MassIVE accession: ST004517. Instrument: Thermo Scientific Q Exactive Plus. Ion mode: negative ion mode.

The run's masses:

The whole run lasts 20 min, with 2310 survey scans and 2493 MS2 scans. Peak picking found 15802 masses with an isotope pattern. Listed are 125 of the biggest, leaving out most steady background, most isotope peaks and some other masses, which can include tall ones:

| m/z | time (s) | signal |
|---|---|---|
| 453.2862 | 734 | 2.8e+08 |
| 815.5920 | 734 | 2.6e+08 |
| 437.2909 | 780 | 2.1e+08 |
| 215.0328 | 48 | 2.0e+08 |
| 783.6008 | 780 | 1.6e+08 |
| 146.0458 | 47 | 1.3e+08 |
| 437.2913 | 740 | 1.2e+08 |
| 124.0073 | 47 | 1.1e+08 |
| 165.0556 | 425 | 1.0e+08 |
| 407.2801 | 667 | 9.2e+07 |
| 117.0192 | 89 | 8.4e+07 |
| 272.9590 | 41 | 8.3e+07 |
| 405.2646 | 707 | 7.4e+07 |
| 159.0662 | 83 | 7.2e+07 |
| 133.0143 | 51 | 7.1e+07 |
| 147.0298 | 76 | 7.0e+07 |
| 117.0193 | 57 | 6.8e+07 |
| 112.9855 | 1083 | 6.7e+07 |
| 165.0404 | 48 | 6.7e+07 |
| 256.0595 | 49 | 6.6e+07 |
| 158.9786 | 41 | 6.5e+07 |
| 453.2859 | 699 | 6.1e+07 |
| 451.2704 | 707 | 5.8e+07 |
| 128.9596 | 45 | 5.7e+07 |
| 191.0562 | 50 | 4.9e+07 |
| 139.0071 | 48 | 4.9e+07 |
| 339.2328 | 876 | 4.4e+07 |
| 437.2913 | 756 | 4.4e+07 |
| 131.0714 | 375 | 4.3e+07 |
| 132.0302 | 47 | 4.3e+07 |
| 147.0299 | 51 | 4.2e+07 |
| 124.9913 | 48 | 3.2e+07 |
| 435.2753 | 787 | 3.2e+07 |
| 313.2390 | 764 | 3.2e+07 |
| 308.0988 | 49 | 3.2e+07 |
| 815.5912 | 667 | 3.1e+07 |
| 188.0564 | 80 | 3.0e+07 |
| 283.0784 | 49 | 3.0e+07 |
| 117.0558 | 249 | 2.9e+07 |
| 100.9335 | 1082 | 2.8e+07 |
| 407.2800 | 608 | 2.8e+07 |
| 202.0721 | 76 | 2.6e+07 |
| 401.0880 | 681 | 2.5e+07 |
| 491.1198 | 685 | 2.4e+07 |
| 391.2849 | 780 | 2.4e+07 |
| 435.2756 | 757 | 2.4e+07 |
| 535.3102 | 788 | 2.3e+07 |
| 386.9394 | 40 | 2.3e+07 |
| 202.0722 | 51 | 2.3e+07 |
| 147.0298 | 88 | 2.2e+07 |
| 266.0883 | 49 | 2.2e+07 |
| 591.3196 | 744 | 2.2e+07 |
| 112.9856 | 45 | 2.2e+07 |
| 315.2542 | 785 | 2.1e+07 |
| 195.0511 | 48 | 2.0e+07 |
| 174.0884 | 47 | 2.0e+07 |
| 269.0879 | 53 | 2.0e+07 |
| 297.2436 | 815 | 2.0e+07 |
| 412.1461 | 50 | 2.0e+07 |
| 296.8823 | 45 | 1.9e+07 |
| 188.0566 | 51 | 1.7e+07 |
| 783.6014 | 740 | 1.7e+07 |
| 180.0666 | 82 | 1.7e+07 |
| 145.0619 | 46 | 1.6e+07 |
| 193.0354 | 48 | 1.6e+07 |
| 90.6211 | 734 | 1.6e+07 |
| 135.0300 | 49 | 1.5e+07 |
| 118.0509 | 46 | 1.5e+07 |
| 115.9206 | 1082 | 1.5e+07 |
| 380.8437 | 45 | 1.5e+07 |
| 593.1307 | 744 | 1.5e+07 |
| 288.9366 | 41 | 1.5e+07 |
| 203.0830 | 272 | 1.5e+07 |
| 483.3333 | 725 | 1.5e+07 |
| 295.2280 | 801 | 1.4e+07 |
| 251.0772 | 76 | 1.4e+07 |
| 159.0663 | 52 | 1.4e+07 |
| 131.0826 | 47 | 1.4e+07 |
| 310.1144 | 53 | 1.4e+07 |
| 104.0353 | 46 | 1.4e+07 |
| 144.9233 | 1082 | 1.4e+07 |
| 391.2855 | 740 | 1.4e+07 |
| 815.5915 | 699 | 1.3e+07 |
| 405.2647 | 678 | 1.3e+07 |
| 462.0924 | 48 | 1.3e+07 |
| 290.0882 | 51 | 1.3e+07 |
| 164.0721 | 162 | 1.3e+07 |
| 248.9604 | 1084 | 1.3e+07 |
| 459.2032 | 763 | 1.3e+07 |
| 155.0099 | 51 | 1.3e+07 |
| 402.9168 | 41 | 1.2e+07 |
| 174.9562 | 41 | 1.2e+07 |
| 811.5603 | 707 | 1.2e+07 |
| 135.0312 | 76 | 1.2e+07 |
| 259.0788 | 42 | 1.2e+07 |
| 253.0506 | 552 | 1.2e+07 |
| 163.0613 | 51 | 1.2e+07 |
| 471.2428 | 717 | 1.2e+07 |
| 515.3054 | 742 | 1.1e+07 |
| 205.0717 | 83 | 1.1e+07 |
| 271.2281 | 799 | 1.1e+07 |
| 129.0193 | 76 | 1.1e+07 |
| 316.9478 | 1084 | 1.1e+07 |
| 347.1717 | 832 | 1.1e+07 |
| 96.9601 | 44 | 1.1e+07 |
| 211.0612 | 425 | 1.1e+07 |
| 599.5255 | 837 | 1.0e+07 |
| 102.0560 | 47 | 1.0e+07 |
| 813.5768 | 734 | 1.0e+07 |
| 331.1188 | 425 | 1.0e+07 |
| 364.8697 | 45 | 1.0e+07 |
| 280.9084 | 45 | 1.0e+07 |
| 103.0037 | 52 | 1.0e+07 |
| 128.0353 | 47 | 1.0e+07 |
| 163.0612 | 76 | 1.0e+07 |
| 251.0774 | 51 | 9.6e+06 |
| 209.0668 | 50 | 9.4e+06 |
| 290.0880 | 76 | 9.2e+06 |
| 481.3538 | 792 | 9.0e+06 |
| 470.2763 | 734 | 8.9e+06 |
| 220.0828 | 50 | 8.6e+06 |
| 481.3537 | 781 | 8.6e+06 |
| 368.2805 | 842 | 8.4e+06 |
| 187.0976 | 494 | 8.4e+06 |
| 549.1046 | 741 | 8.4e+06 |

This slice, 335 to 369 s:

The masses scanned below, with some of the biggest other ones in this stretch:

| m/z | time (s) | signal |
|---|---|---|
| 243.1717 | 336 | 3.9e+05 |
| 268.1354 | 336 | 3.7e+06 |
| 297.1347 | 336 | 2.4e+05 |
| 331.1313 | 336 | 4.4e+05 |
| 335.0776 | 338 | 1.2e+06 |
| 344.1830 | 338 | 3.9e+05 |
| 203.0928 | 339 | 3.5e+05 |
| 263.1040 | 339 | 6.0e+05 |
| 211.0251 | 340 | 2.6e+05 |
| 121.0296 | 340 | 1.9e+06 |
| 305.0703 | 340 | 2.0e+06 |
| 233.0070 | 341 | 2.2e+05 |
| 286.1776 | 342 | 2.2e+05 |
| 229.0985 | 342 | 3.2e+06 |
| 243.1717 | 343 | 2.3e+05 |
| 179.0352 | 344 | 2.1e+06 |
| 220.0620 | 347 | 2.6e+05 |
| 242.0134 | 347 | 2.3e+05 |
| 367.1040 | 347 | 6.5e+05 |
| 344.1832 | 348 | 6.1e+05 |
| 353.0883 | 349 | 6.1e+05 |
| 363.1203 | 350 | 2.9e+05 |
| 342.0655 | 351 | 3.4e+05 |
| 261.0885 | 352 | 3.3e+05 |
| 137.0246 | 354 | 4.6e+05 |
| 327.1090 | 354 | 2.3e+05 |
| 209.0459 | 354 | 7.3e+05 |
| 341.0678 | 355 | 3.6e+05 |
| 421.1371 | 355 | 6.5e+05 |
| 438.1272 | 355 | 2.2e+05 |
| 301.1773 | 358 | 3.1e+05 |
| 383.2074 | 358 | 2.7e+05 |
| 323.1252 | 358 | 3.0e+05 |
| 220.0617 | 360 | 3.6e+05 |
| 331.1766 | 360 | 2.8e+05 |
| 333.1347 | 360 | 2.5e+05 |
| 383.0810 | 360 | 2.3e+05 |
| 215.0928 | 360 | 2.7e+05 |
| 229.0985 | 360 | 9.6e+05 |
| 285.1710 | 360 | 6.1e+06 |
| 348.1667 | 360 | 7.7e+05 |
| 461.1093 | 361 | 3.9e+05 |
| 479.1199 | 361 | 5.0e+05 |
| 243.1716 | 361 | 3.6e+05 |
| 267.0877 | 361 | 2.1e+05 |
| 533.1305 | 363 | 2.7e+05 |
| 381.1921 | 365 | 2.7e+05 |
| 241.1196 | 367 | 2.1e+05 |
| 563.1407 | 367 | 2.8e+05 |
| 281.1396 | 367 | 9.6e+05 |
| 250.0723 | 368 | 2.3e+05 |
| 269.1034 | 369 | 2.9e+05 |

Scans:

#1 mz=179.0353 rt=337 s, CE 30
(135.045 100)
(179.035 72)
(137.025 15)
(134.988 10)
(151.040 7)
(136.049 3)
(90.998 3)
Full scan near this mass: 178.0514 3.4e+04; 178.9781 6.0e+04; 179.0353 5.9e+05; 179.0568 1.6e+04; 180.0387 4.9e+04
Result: Fragment formulas: 151.040 C8H7O3-, 137.025 C7H5O3-, 135.045 C8H7O2-. Ion formula C9H7O4-; adduct and structure open. Estimated probability 0.99.

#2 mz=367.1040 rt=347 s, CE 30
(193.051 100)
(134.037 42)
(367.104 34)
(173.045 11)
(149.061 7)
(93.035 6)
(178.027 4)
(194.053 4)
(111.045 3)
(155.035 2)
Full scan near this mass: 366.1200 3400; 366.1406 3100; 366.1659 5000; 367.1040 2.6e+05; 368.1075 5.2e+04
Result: Fragments: 193.051 C10H9O4-, 173.045 C7H9O5-, 149.061 C9H9O2-, 93.035 C6H5O-. 3-O-Feruloylquinic acid, C17H20O9, [M-H]-, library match (level 2). SMILES COc1cc(C=CC(=O)OC2CC(O)(C(=O)O)CC(O)C2O)ccc1O. Compound class: Organic oxygen compounds > Organooxygen compounds.

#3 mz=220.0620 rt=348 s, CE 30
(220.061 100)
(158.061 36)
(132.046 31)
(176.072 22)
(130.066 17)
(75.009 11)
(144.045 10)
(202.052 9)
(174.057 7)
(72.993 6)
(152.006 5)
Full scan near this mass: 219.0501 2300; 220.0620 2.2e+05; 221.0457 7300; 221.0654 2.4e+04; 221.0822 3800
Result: Peaks explained: 158.061 C10H8NO-, 132.046 C8H6NO-, 130.066 C9H8N-, 75.009 C2H3O3-. Level 3: related to the [M-H]- ion of Indolelactic acid, O=C(O)C(O)Cc1c[nH]c2ccccc12, with +O (+15.9949 Da). 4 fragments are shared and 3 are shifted. Ion C11H10NO4-, neutral C11H11NO4. The formula is firmer than the structure.

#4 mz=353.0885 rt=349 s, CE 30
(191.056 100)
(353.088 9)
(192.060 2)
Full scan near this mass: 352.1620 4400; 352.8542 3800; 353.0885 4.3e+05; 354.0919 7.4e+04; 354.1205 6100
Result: Likely Chlorogenic Acid, O=C(C=Cc1ccc(O)c(O)c1)OC1CC(O)(C(=O)O)CC(O)C1O (C16H18O9, [M-H]-). Estimated probability 0.90. Likely class: Organooxygen compounds.
Possible structures for C16H18O9 [M-H]- (probability):
  Chlorogenic Acid, O=C(C=Cc1ccc(O)c(O)c1)OC1CC(O)(C(=O)O)CC(O)C1O: 90%
  none of these: 10%

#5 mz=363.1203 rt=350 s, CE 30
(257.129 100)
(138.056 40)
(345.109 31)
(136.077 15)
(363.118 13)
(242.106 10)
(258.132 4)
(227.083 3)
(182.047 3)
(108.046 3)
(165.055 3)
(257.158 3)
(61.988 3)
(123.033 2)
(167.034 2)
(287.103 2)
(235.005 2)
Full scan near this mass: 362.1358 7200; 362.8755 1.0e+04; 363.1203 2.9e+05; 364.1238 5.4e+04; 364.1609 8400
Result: Assigned ions: 345.109 C17H17N2O6-, 257.129 C15H17N2O2-, 138.056 C7H8NO2-, 136.077 C8H10NO-. Tentative composition C17H19N2O7-. Estimated probability 0.57.

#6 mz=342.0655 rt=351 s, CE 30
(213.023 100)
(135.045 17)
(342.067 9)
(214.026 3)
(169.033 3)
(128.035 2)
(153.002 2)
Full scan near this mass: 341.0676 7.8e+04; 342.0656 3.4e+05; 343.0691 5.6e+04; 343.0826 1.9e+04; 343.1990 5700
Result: Assigned ions: 213.023 C9H9O4S-, 135.045 C8H7O2-. Ion C14H16NO7S-, likely [M-H]- of C14H17NO7S; structure open. Estimated probability 0.97. Likely class: Carboxylic acids and derivatives.

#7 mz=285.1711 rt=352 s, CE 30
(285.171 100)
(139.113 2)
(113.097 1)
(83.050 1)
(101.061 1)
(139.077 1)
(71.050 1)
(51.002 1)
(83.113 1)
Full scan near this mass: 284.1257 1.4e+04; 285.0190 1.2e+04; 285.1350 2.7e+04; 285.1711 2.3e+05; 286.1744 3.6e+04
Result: Fragment formulas: 139.113 C9H15O-, 139.077 C8H11O2-, 113.097 C7H13O-, 101.061 C5H9O2-, 83.050 C5H7O-, 71.050 C4H7O-. Ion C15H25O5-, likely [M-H]- of C15H26O5; structure open. Estimated probability 0.88.

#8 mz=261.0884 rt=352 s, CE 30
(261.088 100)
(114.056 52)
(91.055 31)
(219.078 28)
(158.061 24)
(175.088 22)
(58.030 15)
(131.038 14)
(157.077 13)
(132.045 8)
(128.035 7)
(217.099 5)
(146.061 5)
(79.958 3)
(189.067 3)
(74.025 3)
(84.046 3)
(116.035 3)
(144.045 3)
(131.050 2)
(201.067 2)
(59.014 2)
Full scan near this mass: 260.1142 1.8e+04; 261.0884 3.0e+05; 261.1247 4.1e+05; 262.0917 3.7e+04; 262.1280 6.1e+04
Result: Assigned product ions: 219.078 C11H11N2O3-, 175.088 C10H11N2O-, 158.061 C10H8NO-, 114.056 C5H8NO2-, 91.055 C7H7-, 58.030 C2H4NO-. Ion C13H13N2O4-, likely [M-H]- of C13H14N2O4; structure open. Estimated probability 0.99.
Possible structures for C13H14N2O4 [M-H]- (probability):
  2-acetamido-3-(5-hydroxy-1H-indol-3-yl)propanoic acid, CC(=O)NC(Cc1c[nH]c2ccc(O)cc12)C(=O)O: 10%
  CC(=O)N1C(C(=O)O)CC2(O)c3ccccc3NC12: 3%
  none of these: 87%

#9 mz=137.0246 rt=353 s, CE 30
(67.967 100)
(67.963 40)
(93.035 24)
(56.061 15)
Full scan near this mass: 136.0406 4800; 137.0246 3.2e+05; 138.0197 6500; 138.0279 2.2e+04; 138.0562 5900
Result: Neutral losses: CO2 to 93.035. Ion C7H5O3-, likely [M-H]- of C7H6O3; structure open. Some main peaks are unassigned, so the spectrum may be mixed.

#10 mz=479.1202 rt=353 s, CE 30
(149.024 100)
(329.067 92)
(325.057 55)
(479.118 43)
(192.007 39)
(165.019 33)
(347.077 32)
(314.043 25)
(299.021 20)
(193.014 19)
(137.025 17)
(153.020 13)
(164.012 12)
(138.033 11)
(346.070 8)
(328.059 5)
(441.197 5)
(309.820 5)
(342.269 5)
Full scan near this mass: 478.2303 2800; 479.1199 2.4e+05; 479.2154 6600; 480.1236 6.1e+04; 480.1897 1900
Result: Assigned ions: 329.067 C17H13O7-, 325.057 C14H13O9-, 149.024 C8H5O3-. Ion C22H23O12-, likely [M-H]- of C22H24O12; structure open. Estimated probability 1.00.

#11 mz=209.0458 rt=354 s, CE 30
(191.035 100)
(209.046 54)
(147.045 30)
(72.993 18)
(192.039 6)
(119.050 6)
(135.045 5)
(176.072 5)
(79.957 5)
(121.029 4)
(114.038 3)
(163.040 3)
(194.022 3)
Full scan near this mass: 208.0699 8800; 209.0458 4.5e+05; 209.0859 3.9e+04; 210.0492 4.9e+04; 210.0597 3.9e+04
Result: Assigned ions: 191.035 C10H7O4-, 147.045 C9H7O2-, 119.050 C8H7O-, 72.993 C2HO3-. Ion C10H9O5-, likely [M-H]- of C10H10O5; structure open. Estimated probability 0.99.
Possible structures for C10H10O5 [M-H]- (probability):
  Cerberic acid B, O=C(O)c1cccc(CC(O)C(=O)O)c1: 7%
  4-(2-carboxy-2-hydroxyethyl)benzoic acid, O=C(O)c1ccc(CC(O)C(=O)O)cc1 (in silico): 3%
  none of these: 90%

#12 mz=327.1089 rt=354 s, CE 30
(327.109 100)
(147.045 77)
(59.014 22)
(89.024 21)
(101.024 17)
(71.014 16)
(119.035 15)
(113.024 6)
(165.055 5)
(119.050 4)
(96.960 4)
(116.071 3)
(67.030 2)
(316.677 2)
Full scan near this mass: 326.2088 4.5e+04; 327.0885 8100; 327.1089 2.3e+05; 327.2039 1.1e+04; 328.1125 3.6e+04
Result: Assigned product ions: 147.045 C9H7O2-, 119.035 C4H7O4-, 101.024 C4H5O3-, 89.024 C3H5O3-, 71.014 C3H3O2-, 59.014 C2H3O2-. Ion C15H19O8-, likely [M-H]- of C15H20O8; structure open. Estimated probability 0.99.
Possible structures for C15H20O8 [M-H]- (probability):
  O=C(O)C(Cc1ccccc1)OC1OC(CO)C(O)C(O)C1O (in silico): 22%
  none of these: 78%

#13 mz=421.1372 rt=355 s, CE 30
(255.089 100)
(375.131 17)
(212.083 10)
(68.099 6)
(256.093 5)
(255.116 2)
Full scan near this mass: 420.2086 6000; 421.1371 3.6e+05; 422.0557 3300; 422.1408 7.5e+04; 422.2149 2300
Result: Ion formula C18H21N4O8-; adduct and structure open. Estimated probability 1.00.

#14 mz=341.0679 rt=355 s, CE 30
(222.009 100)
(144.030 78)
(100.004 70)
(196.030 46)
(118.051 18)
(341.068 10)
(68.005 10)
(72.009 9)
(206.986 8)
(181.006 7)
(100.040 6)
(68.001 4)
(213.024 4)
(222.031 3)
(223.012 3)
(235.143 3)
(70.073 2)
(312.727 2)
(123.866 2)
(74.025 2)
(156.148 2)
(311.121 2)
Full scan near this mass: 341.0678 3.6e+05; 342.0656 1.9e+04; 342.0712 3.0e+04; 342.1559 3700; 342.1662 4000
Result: No confident formula. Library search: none.

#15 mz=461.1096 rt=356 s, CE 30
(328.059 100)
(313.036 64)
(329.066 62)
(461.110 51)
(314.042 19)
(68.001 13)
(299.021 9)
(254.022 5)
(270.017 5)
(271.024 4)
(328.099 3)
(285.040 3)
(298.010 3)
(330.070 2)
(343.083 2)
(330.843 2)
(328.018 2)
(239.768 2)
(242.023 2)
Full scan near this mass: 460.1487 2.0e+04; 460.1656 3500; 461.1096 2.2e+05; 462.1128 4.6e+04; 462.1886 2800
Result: Assigned product ions: 329.066 C17H13O7-, 313.036 C16H9O7-. Ion C22H21O11-, likely [M-H]- of C22H22O11; structure open. Estimated probability 0.96. Likely class: Flavonoids.

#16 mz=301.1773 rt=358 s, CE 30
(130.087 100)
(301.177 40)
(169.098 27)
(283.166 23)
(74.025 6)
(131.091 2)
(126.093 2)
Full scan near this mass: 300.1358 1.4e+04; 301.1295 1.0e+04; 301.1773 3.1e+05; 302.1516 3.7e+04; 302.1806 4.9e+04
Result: Peaks explained: 283.166 C14H23N2O4-, 169.098 C8H13N2O2-, 130.087 C6H12NO2-, 74.025 C2H4NO2-. Ion C14H25N2O5-, likely [M-H]- of C14H26N2O5; structure open. Estimated probability 1.00. Likely class: Carboxylic acids and derivatives.

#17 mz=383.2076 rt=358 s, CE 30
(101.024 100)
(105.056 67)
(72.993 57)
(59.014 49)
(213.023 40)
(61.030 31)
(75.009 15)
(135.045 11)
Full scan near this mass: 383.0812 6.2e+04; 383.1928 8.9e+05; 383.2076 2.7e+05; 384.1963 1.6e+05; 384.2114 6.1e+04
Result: Fragments: 105.056 C4H9O3-, 101.024 C4H5O3-, 72.993 C2HO3-. Tentative composition C20H31O7-. Estimated probability 0.74. The spectrum may be mixed.

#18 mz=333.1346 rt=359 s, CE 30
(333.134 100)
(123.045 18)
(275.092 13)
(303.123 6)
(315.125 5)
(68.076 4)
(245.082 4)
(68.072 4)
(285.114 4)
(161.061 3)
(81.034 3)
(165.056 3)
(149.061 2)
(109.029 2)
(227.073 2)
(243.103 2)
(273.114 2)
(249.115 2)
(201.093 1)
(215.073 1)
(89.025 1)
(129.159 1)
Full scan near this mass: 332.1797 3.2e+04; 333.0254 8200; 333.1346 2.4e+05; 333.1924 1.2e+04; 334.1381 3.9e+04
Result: Fragments: 315.125 C18H19O5-, 303.123 C17H19O5-, 285.114 C17H17O4-, 275.092 C15H15O5-, 245.082 C14H13O4-, 123.045 C7H7O2-. Ion C18H21O6-, likely [M-H]- of C18H22O6; structure open. Estimated probability 0.97.
Possible structures for C18H22O6 [M-H]- (probability):
  OCC(Cc1cc(O)cc(O)c1)C(CO)Cc1cc(O)cc(O)c1 (in silico): 16%
  none of these: 84%

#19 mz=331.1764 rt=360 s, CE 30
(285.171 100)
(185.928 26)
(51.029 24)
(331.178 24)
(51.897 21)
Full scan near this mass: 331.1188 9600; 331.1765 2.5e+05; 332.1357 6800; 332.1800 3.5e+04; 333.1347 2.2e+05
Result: Elutes with scan 7, and together they fit one molecule, C15H26O5, as [M-H]- there and [M+HCOO]- here. The ion is then C16H27O7-.

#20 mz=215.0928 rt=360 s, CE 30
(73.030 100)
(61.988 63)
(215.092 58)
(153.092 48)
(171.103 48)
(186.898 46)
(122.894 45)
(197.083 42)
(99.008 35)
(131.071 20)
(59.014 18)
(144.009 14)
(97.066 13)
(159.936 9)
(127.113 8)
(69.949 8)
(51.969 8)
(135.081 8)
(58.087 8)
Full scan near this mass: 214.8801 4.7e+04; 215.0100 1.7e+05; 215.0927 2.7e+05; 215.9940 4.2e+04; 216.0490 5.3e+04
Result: Assigned product ions: 197.083 C10H13O4-, 171.103 C9H15O3-, 153.092 C9H13O2-, 73.030 C3H5O2-. Ion formula C10H15O5-; adduct and structure open. Estimated probability 1.00.

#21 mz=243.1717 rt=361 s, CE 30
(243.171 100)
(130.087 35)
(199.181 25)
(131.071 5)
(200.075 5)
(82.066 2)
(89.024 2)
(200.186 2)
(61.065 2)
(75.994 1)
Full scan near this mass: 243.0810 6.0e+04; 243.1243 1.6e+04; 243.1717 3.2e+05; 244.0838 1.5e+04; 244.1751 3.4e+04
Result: Neutral losses: CO2 to 199.181. Fragments: 199.181 C11H23N2O-, 130.087 C6H12NO2-. Ion C12H23N2O3-, likely [M-H]- of C12H24N2O3; structure open. Estimated probability 0.96. Likely class: Carboxylic acids and derivatives.
Possible structures for C12H24N2O3 [M-H]- (probability):
  H-Leu-Ile-OH, CCC(C)C(NC(=O)C(N)CC(C)C)C(=O)O: 7%
  Leucylleucine, CC(C)CC(N)C(=O)NC(CC(C)C)C(=O)O: 4%
  none of these: 89%

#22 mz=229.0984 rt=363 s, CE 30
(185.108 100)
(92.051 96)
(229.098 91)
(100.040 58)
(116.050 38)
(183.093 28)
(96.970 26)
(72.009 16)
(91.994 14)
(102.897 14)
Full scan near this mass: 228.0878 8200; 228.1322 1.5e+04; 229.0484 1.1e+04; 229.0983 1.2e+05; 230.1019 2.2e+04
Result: Peaks explained: 185.108 C12H13N2-, 92.051 C6H6N-. Ion formula C13H13N2O2-; adduct and structure open. Estimated probability 1.00. Likely class: Harmala alkaloids.

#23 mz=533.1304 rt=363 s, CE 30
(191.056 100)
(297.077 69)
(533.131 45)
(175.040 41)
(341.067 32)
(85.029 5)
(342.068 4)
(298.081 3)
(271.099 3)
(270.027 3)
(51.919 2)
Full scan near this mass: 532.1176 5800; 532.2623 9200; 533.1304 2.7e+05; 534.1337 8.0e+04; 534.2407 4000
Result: Fragment formulas: 297.077 C17H13O5-, 191.056 C7H11O6-. Tentative composition C25H25O13-. Estimated probability 0.82.

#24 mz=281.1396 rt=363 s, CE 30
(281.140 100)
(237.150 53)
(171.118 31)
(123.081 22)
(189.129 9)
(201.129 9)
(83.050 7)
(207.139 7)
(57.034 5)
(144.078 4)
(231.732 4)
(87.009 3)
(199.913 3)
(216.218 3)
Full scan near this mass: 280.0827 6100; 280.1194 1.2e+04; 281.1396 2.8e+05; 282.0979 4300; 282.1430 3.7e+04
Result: Fragments: 237.150 C14H21O3-, 171.118 C13H15-. Ion C15H21O5-, likely [M-H]- of C15H22O5; structure open. Estimated probability 0.98. Likely class: Prenol lipids.
Possible structures for C15H22O5 [M-H]- (probability):
  CC(C=CC1(O)C2(C)COC1(C)CC(O)C2)=CC(=O)O: 39%
  CC1(CO)CC2C(O)C3COC(=O)C3=CC(C)(O)C2C1: 6%
  none of these: 55%

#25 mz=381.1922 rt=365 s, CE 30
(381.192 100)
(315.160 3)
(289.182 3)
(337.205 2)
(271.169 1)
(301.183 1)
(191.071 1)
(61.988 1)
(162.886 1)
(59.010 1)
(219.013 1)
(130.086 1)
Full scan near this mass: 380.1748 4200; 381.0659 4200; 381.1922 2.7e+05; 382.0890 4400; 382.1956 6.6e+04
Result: Tentative composition C20H29O7-.

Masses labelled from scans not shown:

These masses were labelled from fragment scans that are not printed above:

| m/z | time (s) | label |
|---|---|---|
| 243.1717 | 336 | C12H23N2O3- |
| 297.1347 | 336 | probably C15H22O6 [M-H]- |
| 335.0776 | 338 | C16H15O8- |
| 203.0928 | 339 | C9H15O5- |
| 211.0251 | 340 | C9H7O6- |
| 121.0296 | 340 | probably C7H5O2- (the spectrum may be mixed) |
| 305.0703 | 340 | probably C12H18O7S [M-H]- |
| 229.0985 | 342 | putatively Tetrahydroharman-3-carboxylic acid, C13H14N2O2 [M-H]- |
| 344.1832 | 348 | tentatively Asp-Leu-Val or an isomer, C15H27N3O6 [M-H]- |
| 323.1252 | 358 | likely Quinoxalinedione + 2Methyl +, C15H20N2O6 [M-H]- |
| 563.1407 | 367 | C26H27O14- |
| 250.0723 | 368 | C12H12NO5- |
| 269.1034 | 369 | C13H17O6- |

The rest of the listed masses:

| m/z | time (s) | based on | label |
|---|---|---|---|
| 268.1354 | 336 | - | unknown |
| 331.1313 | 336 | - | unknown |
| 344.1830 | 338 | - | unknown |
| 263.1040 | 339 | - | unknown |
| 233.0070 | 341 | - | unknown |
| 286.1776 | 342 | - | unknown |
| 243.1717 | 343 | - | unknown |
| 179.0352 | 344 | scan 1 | C9H7O4- |
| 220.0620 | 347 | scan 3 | probably C11H11NO4 [M-H]- |
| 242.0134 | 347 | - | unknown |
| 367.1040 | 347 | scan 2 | putatively 3-O-Feruloylquinic acid, C17H20O9 [M-H]- |
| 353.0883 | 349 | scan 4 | likely Chlorogenic Acid, C16H18O9 [M-H]- |
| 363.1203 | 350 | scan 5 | tentatively C17H19N2O7- |
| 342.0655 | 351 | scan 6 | probably C14H17NO7S [M-H]- |
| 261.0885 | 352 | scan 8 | probably C13H14N2O4 [M-H]- |
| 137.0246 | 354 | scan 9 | probably C7H6O3 [M-H]- (the spectrum may be mixed) |
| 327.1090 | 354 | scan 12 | probably C15H20O8 [M-H]- |
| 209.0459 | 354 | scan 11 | probably C10H10O5 [M-H]- |
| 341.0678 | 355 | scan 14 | unknown |
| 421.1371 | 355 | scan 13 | C18H21N4O8- |
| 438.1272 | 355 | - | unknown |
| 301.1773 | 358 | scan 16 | probably C14H26N2O5 [M-H]- |
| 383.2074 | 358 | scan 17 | tentatively C20H31O7- (the spectrum may be mixed) |
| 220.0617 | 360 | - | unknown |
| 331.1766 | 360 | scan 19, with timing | probably [M+HCOO]- of the molecule that gives 285.1710 (C15H26O5) |
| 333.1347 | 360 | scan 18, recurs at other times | probably C18H22O6 [M-H]- (perhaps background, or a peak's tail) |
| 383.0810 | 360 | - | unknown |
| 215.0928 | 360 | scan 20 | C10H15O5- |
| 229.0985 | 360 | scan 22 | C13H13N2O2- |
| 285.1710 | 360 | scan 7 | probably C15H26O5 [M-H]- |
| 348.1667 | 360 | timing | probably [M+NO3]- of the molecule that gives 285.1710 (C15H26O5) |
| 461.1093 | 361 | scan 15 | probably C22H22O11 [M-H]- |
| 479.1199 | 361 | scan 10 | probably C22H24O12 [M-H]- |
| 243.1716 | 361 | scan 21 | probably C12H24N2O3 [M-H]- |
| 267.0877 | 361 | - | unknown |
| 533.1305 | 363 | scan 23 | tentatively C25H25O13- |
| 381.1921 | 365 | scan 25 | tentatively C20H29O7- |
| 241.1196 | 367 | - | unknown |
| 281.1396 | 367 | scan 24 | probably C15H22O5 [M-H]- |

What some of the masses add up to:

- At 360 s, 3 masses probably come from one molecule, C15H26O5: 285.1710 [M-H]-, 331.1766 [M+HCOO]- and 348.1667 [M+NO3]-.